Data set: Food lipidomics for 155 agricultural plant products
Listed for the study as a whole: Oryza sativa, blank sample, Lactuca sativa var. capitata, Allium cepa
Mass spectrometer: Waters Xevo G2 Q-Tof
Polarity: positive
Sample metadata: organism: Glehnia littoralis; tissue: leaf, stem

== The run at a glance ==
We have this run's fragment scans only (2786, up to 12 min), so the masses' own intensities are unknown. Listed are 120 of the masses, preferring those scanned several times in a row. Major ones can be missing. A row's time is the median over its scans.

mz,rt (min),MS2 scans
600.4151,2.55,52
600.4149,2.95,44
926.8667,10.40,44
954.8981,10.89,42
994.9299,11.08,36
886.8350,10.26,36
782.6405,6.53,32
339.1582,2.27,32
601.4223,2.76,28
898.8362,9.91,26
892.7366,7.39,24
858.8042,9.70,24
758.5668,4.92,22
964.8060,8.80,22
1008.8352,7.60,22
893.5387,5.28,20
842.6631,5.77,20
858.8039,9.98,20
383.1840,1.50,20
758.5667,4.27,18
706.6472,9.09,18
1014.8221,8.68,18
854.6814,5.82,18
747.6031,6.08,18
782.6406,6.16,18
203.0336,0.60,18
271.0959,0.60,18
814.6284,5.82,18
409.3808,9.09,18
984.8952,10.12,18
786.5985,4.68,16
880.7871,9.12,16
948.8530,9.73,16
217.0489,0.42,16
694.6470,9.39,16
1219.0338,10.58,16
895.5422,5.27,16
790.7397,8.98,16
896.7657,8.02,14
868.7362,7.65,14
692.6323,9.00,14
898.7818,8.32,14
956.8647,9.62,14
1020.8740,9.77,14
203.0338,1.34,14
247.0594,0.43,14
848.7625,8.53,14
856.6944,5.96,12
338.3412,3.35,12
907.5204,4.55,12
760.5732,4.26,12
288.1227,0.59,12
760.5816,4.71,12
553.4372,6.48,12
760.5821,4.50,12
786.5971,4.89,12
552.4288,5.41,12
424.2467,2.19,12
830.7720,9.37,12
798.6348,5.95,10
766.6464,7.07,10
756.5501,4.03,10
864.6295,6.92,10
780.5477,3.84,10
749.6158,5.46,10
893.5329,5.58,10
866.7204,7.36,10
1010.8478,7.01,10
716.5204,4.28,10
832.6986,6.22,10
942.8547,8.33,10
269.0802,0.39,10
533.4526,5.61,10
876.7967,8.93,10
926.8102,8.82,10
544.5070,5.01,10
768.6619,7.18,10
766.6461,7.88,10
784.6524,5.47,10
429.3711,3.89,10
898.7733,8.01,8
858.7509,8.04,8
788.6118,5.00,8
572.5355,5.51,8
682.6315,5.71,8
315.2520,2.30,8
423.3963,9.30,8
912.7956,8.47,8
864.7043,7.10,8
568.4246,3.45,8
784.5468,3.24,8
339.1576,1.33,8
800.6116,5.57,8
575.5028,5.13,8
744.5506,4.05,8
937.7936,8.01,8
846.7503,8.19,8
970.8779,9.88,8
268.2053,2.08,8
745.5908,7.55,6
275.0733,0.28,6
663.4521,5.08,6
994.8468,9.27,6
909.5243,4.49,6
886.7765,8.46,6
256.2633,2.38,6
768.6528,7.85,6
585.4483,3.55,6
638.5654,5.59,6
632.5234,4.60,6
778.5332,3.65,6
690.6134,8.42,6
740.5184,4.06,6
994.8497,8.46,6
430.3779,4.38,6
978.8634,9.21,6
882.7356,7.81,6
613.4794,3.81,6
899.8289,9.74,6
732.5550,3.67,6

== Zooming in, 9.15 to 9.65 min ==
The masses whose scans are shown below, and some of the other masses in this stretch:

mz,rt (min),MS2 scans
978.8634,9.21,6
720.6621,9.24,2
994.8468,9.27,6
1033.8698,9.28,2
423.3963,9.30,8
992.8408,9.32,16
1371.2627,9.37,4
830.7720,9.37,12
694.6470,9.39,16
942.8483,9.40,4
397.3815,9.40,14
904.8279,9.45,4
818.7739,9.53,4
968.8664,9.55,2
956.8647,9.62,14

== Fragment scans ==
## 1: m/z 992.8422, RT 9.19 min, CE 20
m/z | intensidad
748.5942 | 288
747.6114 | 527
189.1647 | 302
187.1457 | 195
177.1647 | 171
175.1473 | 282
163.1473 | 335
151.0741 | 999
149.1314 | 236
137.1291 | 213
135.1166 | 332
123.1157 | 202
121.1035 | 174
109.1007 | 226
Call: Fragments with one fitting formula: 135.1166 C10H15+, 109.1007 C8H13+. No formula scored well. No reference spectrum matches.

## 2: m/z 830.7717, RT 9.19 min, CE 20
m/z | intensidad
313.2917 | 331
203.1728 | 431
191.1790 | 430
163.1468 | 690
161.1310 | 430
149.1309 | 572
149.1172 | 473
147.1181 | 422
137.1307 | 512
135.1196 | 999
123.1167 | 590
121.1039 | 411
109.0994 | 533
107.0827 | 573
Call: Fragments with one fitting formula: 149.1172 C7H17O3+, 123.1167 C9H15+. No formula scored well. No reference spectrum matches.

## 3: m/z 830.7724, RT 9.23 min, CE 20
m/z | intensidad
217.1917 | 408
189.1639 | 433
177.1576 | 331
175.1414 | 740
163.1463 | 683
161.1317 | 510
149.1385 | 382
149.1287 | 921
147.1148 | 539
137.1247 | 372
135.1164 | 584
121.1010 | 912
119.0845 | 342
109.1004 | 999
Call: Tentative composition C57H100NO2+. Much of the strong signal is not assigned to this ion.

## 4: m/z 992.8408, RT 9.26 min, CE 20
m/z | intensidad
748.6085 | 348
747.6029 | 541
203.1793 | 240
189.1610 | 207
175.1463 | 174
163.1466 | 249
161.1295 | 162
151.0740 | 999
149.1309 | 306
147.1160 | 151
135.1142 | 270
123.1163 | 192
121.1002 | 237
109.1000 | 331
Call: Fragments with one fitting formula: 123.1163 C9H15+. No formula scored well. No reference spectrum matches.

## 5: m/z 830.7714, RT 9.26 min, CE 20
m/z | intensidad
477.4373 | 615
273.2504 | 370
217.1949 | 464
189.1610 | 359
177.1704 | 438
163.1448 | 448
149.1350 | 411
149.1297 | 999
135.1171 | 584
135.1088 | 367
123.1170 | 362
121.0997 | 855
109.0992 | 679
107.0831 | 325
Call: Tentative composition C57H100NO2+. A better scan would help confirm this. Much of the strong signal is not assigned to this ion.

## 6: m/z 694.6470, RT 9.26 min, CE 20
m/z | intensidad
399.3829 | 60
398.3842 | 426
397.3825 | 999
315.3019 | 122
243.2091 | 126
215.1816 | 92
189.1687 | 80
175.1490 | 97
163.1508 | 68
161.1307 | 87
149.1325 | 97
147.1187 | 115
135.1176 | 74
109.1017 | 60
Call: C47H84NO2+; most likely C47H80O2 as [M+NH4]+. No structure assigned. Confidence 0.98. Likely class: Steroids and steroid derivatives.
Assigned peaks:
m/z 109.1017 C8H13+
m/z 135.1176 C10H15+
m/z 149.1325 C11H17+
m/z 175.1490 C13H19+
m/z 243.2091 C18H27+
m/z 397.3825 C29H49+
Chance of each structure for C47H80O2 [M+NH4]+:
SE 29:1/18:2, CCCCCC=CCC=CCCCCCCCC(=O)OC1CCC2(C)C(=CCC3C2CCC2(C)C(C(C)CCC(CC)C(C)C)CCC32)C1 0.28
CCCCCCC=CC=CCCCCCCCC(=O)OC1CCC2(C)C(=CCC3C2CCC2(C)C(C(C)CCC(CC)C(C)C)CCC32)C1 0.10
CC=C(CCC(C)C1CCC2C3CC=C4CC(OC(=O)CCCCCCCC=CCCCCCCCC)CCC4(C)C3CCC12C)C(C)C 0.06
CCCCCCCCCC=CCCCCCCCC(=O)OC1CCC2(C)C(=CCC3C2CCC2(C)C(C(C)C=CC(C)C(C)C)CCC32)C1 0.05
none of these 0.51

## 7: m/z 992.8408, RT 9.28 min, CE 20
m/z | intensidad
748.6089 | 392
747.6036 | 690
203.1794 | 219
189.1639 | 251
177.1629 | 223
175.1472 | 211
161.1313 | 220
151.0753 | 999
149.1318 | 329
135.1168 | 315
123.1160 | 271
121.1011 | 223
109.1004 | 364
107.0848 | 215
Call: Fragments with one fitting formula: 149.1318 C11H17+, 135.1168 C10H15+, 109.1004 C8H13+, 107.0848 C8H11+. No formula scored well. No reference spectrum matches.

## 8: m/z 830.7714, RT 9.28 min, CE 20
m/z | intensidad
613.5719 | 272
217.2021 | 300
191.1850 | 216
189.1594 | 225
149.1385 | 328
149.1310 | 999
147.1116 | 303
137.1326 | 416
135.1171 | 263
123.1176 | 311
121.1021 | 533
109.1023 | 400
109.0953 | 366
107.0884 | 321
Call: Tentative composition C57H100NO2+.

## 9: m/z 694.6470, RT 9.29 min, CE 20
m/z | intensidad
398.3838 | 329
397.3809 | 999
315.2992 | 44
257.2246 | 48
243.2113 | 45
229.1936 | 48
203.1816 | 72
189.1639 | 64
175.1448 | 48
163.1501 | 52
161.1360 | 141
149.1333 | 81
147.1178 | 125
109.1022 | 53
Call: [M+NH4]+ of C47H80O2; a weak lead is SE 29:1/18:2, CCCCCC=CCC=CCCCCCCCC(=O)OC1CCC2(C)C(=CCC3C2CCC2(C)C(C(C)CCC(CC)C(C)C)CCC32)C1 or something close to it. Confidence 0.50. Likely class: Steroids and steroid derivatives.
Assigned peaks:
m/z 109.1022 C8H13+
m/z 147.1178 C11H15+
m/z 149.1333 C11H17+
m/z 189.1639 C14H21+
m/z 229.1936 C17H25+
m/z 243.2113 C18H27+
m/z 257.2246 C19H29+
m/z 397.3809 C29H49+

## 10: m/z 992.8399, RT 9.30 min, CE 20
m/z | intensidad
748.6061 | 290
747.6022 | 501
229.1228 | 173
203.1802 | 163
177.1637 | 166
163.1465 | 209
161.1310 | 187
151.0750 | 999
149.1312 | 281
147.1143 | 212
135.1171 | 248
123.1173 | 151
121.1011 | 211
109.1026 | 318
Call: Fragments with one fitting formula: 135.1171 C10H15+, 123.1173 C9H15+. No formula scored well. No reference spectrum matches.

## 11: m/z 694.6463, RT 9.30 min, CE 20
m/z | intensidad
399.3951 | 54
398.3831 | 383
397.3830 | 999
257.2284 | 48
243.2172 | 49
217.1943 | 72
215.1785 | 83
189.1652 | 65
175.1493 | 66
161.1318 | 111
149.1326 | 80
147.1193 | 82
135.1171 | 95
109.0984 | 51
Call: [M+NH4]+ of C47H80O2; a weak lead is SE 29:1/18:2, CCCCCC=CCC=CCCCCCCCC(=O)OC1CCC2(C)C(=CCC3C2CCC2(C)C(C(C)CCC(CC)C(C)C)CCC32)C1 or something close to it. Confidence 0.51. Likely class: Steroids and steroid derivatives. A better scan would help confirm this.
Assigned peaks:
m/z 135.1171 C10H15+
m/z 149.1326 C11H17+
m/z 161.1318 C12H17+
m/z 215.1785 C16H23+
m/z 217.1943 C16H25+
m/z 397.3830 C29H49+
m/z 399.3951 C29H51+

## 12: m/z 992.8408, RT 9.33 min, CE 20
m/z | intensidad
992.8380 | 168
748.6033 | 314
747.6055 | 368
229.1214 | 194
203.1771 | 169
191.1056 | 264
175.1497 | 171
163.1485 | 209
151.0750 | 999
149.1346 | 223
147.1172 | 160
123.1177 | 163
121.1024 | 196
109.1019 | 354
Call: Fragments with one fitting formula: 163.1485 C12H19+, 147.1172 C11H15+, 123.1177 C9H15+, 109.1019 C8H13+. No formula scored well. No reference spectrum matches.

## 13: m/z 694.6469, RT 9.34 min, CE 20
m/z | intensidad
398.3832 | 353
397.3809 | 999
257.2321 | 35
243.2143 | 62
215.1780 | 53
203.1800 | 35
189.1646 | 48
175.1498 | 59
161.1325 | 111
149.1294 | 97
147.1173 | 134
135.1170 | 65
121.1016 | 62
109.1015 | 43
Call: Ion formula C47H84NO2+; adduct and structure open. Confidence 1.00. Likely class: Steroids and steroid derivatives.
Assigned peaks:
m/z 109.1015 C8H13+
m/z 135.1170 C10H15+
m/z 147.1173 C11H15+
m/z 161.1325 C12H17+
m/z 189.1646 C14H21+
m/z 215.1780 C16H23+
m/z 397.3809 C29H49+

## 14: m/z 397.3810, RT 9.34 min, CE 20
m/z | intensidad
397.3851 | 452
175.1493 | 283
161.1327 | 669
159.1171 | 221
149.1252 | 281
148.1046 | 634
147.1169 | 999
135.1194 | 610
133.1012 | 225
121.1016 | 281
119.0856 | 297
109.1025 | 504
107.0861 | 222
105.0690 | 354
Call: Tentative composition C29H49+. May be an in-source fragment. Confidence 0.60.
Assigned peaks:
m/z 105.0690 C8H9+
m/z 107.0861 C8H11+
m/z 119.0856 C9H11+
m/z 133.1012 C10H13+
m/z 147.1169 C11H15+
m/z 159.1171 C12H15+
m/z 161.1327 C12H17+
m/z 397.3851 C29H49+ precursor

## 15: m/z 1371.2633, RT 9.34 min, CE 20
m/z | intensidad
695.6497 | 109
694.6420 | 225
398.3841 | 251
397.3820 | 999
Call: Appears at about the same time as scan 9, and together they fit one molecule, C47H80O2, as [M+NH4]+ there and [2M+NH4]+ here. Likely SE 29:1/18:2, CCCCCC=CCC=CCCCCCCCC(=O)OC1CCC2(C)C(=CCC3C2CCC2(C)C(C(C)CCC(CC)C(C)C)CCC32)C1 or a close isomer (C47H80O2, [2M+NH4]+). Confidence 0.89. Likely class: Steroids and steroid derivatives. Another ion of the same compound would help confirm this.
Assigned peaks:
m/z 397.3820 C29H49+

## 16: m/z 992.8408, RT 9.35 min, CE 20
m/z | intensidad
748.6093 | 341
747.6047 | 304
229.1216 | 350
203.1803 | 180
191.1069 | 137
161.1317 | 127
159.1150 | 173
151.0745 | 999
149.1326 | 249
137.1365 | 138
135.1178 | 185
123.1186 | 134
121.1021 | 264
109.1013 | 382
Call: Fragments with one fitting formula: 161.1317 C12H17+, 149.1326 C11H17+, 135.1178 C10H15+, 109.1013 C8H13+. No formula scored well. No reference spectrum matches.

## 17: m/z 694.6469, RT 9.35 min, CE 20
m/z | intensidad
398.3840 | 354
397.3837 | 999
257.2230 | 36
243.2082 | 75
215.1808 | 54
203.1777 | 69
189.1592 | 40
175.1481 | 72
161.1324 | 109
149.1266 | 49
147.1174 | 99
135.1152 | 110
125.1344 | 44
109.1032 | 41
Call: Appears at about the same time as scan 15, and together they fit one molecule, C47H80O2, as [2M+NH4]+ there and [M+NH4]+ here. [M+NH4]+ of C47H80O2; a weak lead is SE 29:1/18:2, CCCCCC=CCC=CCCCCCCCC(=O)OC1CCC2(C)C(=CCC3C2CCC2(C)C(C(C)CCC(CC)C(C)C)CCC32)C1 or something close to it. Confidence 0.51. Likely class: Steroids and steroid derivatives.
Assigned peaks:
m/z 147.1174 C11H15+
m/z 161.1324 C12H17+
m/z 175.1481 C13H19+
m/z 203.1777 C15H23+
m/z 397.3837 C29H49+

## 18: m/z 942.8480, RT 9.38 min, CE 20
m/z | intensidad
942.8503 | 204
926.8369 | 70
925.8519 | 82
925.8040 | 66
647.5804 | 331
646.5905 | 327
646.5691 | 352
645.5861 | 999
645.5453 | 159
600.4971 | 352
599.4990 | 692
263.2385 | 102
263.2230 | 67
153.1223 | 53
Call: Ion formula C60H112NO6+; adduct and structure open. Confidence 0.99. Likely class: Glycerolipids.
Assigned peaks:
m/z 263.2230 C14H31O4+
m/z 263.2385 C18H31O+
m/z 599.4990 C39H67O4+
m/z 600.4971 C38H66NO4+
m/z 645.5453 C41H73O5+
m/z 647.5804 C41H77NO4+•
m/z 942.8503 C60H112NO6+ precursor

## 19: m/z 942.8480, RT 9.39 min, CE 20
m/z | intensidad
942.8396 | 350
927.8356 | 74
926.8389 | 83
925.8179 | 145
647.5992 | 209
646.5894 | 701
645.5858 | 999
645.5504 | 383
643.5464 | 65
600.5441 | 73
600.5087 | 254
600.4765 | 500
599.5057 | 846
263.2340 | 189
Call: Ion formula C60H112NO6+; adduct and structure open. Confidence 0.99. Likely class: Glycerolipids.
Assigned peaks:
m/z 599.5057 C39H67O4+
m/z 600.4765 C38H64O5+•
m/z 646.5894 C42H78O4+•
m/z 647.5992 C42H79O4+
m/z 925.8179 C60H109O6+ (loss of NH3)
m/z 942.8396 C60H112NO6+ precursor

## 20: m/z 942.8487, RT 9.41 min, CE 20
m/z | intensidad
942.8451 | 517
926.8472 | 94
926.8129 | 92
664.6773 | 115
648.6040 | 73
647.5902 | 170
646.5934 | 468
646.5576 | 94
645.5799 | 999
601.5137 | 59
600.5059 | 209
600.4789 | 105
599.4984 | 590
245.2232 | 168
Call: Ion formula C60H112NO6+; adduct and structure open. Confidence 0.96. Likely class: Glycerolipids.
Assigned peaks:
m/z 599.4984 C39H67O4+
m/z 645.5799 C42H77O4+
m/z 646.5934 C38H80NO6+
m/z 664.6773 C47H86N+
m/z 926.8129 C59H108NO6+ (loss of CH4)
m/z 942.8451 C60H112NO6+ precursor

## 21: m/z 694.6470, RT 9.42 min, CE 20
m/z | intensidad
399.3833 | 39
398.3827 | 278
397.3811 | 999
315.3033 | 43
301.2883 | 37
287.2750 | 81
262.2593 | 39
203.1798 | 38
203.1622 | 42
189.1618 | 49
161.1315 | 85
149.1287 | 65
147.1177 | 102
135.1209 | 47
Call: Appears at about the same time as scan 15, and the two masses fit one molecule, C47H80O2, as [2M+NH4]+ there and [M+NH4]+ here. So this ion is probably C47H84NO2+.
Assigned peaks:
m/z 147.1177 C11H15+
m/z 161.1315 C12H17+
m/z 287.2750 C21H35+
m/z 315.3033 C23H39+
m/z 397.3811 C29H49+

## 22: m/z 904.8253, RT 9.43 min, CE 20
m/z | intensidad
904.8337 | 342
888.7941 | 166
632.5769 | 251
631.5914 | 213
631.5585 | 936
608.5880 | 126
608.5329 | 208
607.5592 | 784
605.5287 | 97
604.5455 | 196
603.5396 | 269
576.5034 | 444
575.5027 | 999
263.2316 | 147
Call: Ion formula C57H110NO6+; adduct and structure open. A better scan would help confirm this.

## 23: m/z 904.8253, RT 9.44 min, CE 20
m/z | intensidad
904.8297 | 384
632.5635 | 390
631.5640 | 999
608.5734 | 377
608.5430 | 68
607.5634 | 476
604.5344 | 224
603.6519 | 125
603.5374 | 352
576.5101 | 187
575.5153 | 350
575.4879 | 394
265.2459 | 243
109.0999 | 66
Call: Ion formula C57H110NO6+; adduct and structure open. Confidence 0.95. Likely class: Glycerolipids.
Assigned peaks:
m/z 109.0999 C8H13+
m/z 575.4879 C36H65NO4+•
m/z 576.5101 C37H68O4+•
m/z 603.5374 C39H71O4+
m/z 607.5634 C39H75O4+
m/z 631.5640 C41H75O4+
m/z 632.5635 C40H74NO4+
m/z 904.8297 C57H110NO6+ precursor

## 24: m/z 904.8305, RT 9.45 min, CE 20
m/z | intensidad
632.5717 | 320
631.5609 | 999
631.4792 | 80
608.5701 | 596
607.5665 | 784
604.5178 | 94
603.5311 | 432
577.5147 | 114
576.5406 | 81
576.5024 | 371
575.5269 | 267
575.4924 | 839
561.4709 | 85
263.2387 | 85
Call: Ion formula C57H110NO6+; adduct and structure open. Confidence 0.99. Likely class: Glycerolipids.
Assigned peaks:
m/z 575.4924 C36H65NO4+•
m/z 577.5147 C37H69O4+
m/z 603.5311 C39H71O4+
m/z 607.5665 C39H75O4+
m/z 631.5609 C41H75O4+
m/z 632.5717 C41H76O4+•

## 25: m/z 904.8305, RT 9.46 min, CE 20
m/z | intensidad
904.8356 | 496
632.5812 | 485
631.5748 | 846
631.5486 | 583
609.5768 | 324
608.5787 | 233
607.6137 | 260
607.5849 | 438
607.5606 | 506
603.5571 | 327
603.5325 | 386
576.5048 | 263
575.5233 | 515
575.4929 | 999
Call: Ion formula C57H110NO6+; adduct and structure open. Confidence 0.93. Likely class: Glycerolipids.
Assigned peaks:
m/z 575.4929 C36H65NO4+•
m/z 575.5233 C34H71O6+
m/z 603.5325 C39H71O4+
m/z 603.5571 C36H75O6+
m/z 609.5768 C39H77O4+
m/z 631.5486 C40H73NO4+•
m/z 632.5812 C37H78NO6+
m/z 904.8356 C57H110NO6+ precursor

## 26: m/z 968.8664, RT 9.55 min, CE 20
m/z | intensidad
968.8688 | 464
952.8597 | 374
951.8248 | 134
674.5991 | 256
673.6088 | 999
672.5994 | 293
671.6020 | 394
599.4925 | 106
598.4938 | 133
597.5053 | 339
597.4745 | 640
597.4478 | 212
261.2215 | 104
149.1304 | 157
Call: Tentative composition C62H114NO6+. Confidence 0.78. Likely class: Glycerolipids. A better scan would help confirm this.
Assigned peaks:
m/z 261.2215 C18H29O+
m/z 597.4745 C38H63NO4+•
m/z 597.5053 C36H69O6+
m/z 598.4938 C39H66O4+•
m/z 599.4925 C38H65NO4+•
m/z 672.5994 C44H80O4+•
m/z 673.6088 C44H81O4+
m/z 968.8688 C62H114NO6+ precursor

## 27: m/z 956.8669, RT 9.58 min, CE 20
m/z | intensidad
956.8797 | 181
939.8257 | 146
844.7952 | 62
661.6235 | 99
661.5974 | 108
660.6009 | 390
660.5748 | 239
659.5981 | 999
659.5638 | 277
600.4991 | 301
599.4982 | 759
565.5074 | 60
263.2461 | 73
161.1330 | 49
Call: Ion formula C61H114NO6+; adduct and structure open. Confidence 1.00. Likely class: Glycerolipids.
Assigned peaks:
m/z 161.1330 C12H17+
m/z 659.5638 C42H75O5+
m/z 659.5981 C43H79O4+
m/z 661.5974 C42H79NO4+•
m/z 844.7952 C58H102NO2+

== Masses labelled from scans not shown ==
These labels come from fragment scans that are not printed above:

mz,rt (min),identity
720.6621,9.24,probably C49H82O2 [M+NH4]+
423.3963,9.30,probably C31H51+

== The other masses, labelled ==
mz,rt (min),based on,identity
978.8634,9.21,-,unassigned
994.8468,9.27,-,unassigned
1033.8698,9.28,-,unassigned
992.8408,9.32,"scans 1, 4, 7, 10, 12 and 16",unassigned
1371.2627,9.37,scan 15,"likely SE 29:1/18:2 or an isomer, C47H80O2 [2M+NH4]+"
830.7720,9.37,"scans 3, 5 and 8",tentatively C57H100NO2+ (the spectrum may be mixed)
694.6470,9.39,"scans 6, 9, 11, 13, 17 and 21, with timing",probably [M+NH4]+ of the molecule that gives 1371.2627 (likely SE 29:1/18:2 or an isomer)
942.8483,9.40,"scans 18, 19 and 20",C60H112NO6+
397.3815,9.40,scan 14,tentatively C29H49+
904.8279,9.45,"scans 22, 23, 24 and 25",probably C57H110NO6+
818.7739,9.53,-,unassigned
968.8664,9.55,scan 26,tentatively C62H114NO6+
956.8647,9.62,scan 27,C61H114NO6+

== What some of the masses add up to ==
- At 9.37 min, 2 masses probably come from one molecule, likely SE 29:1/18:2 or an isomer (C47H80O2): 1371.2627 [2M+NH4]+ and 694.6470 [M+NH4]+.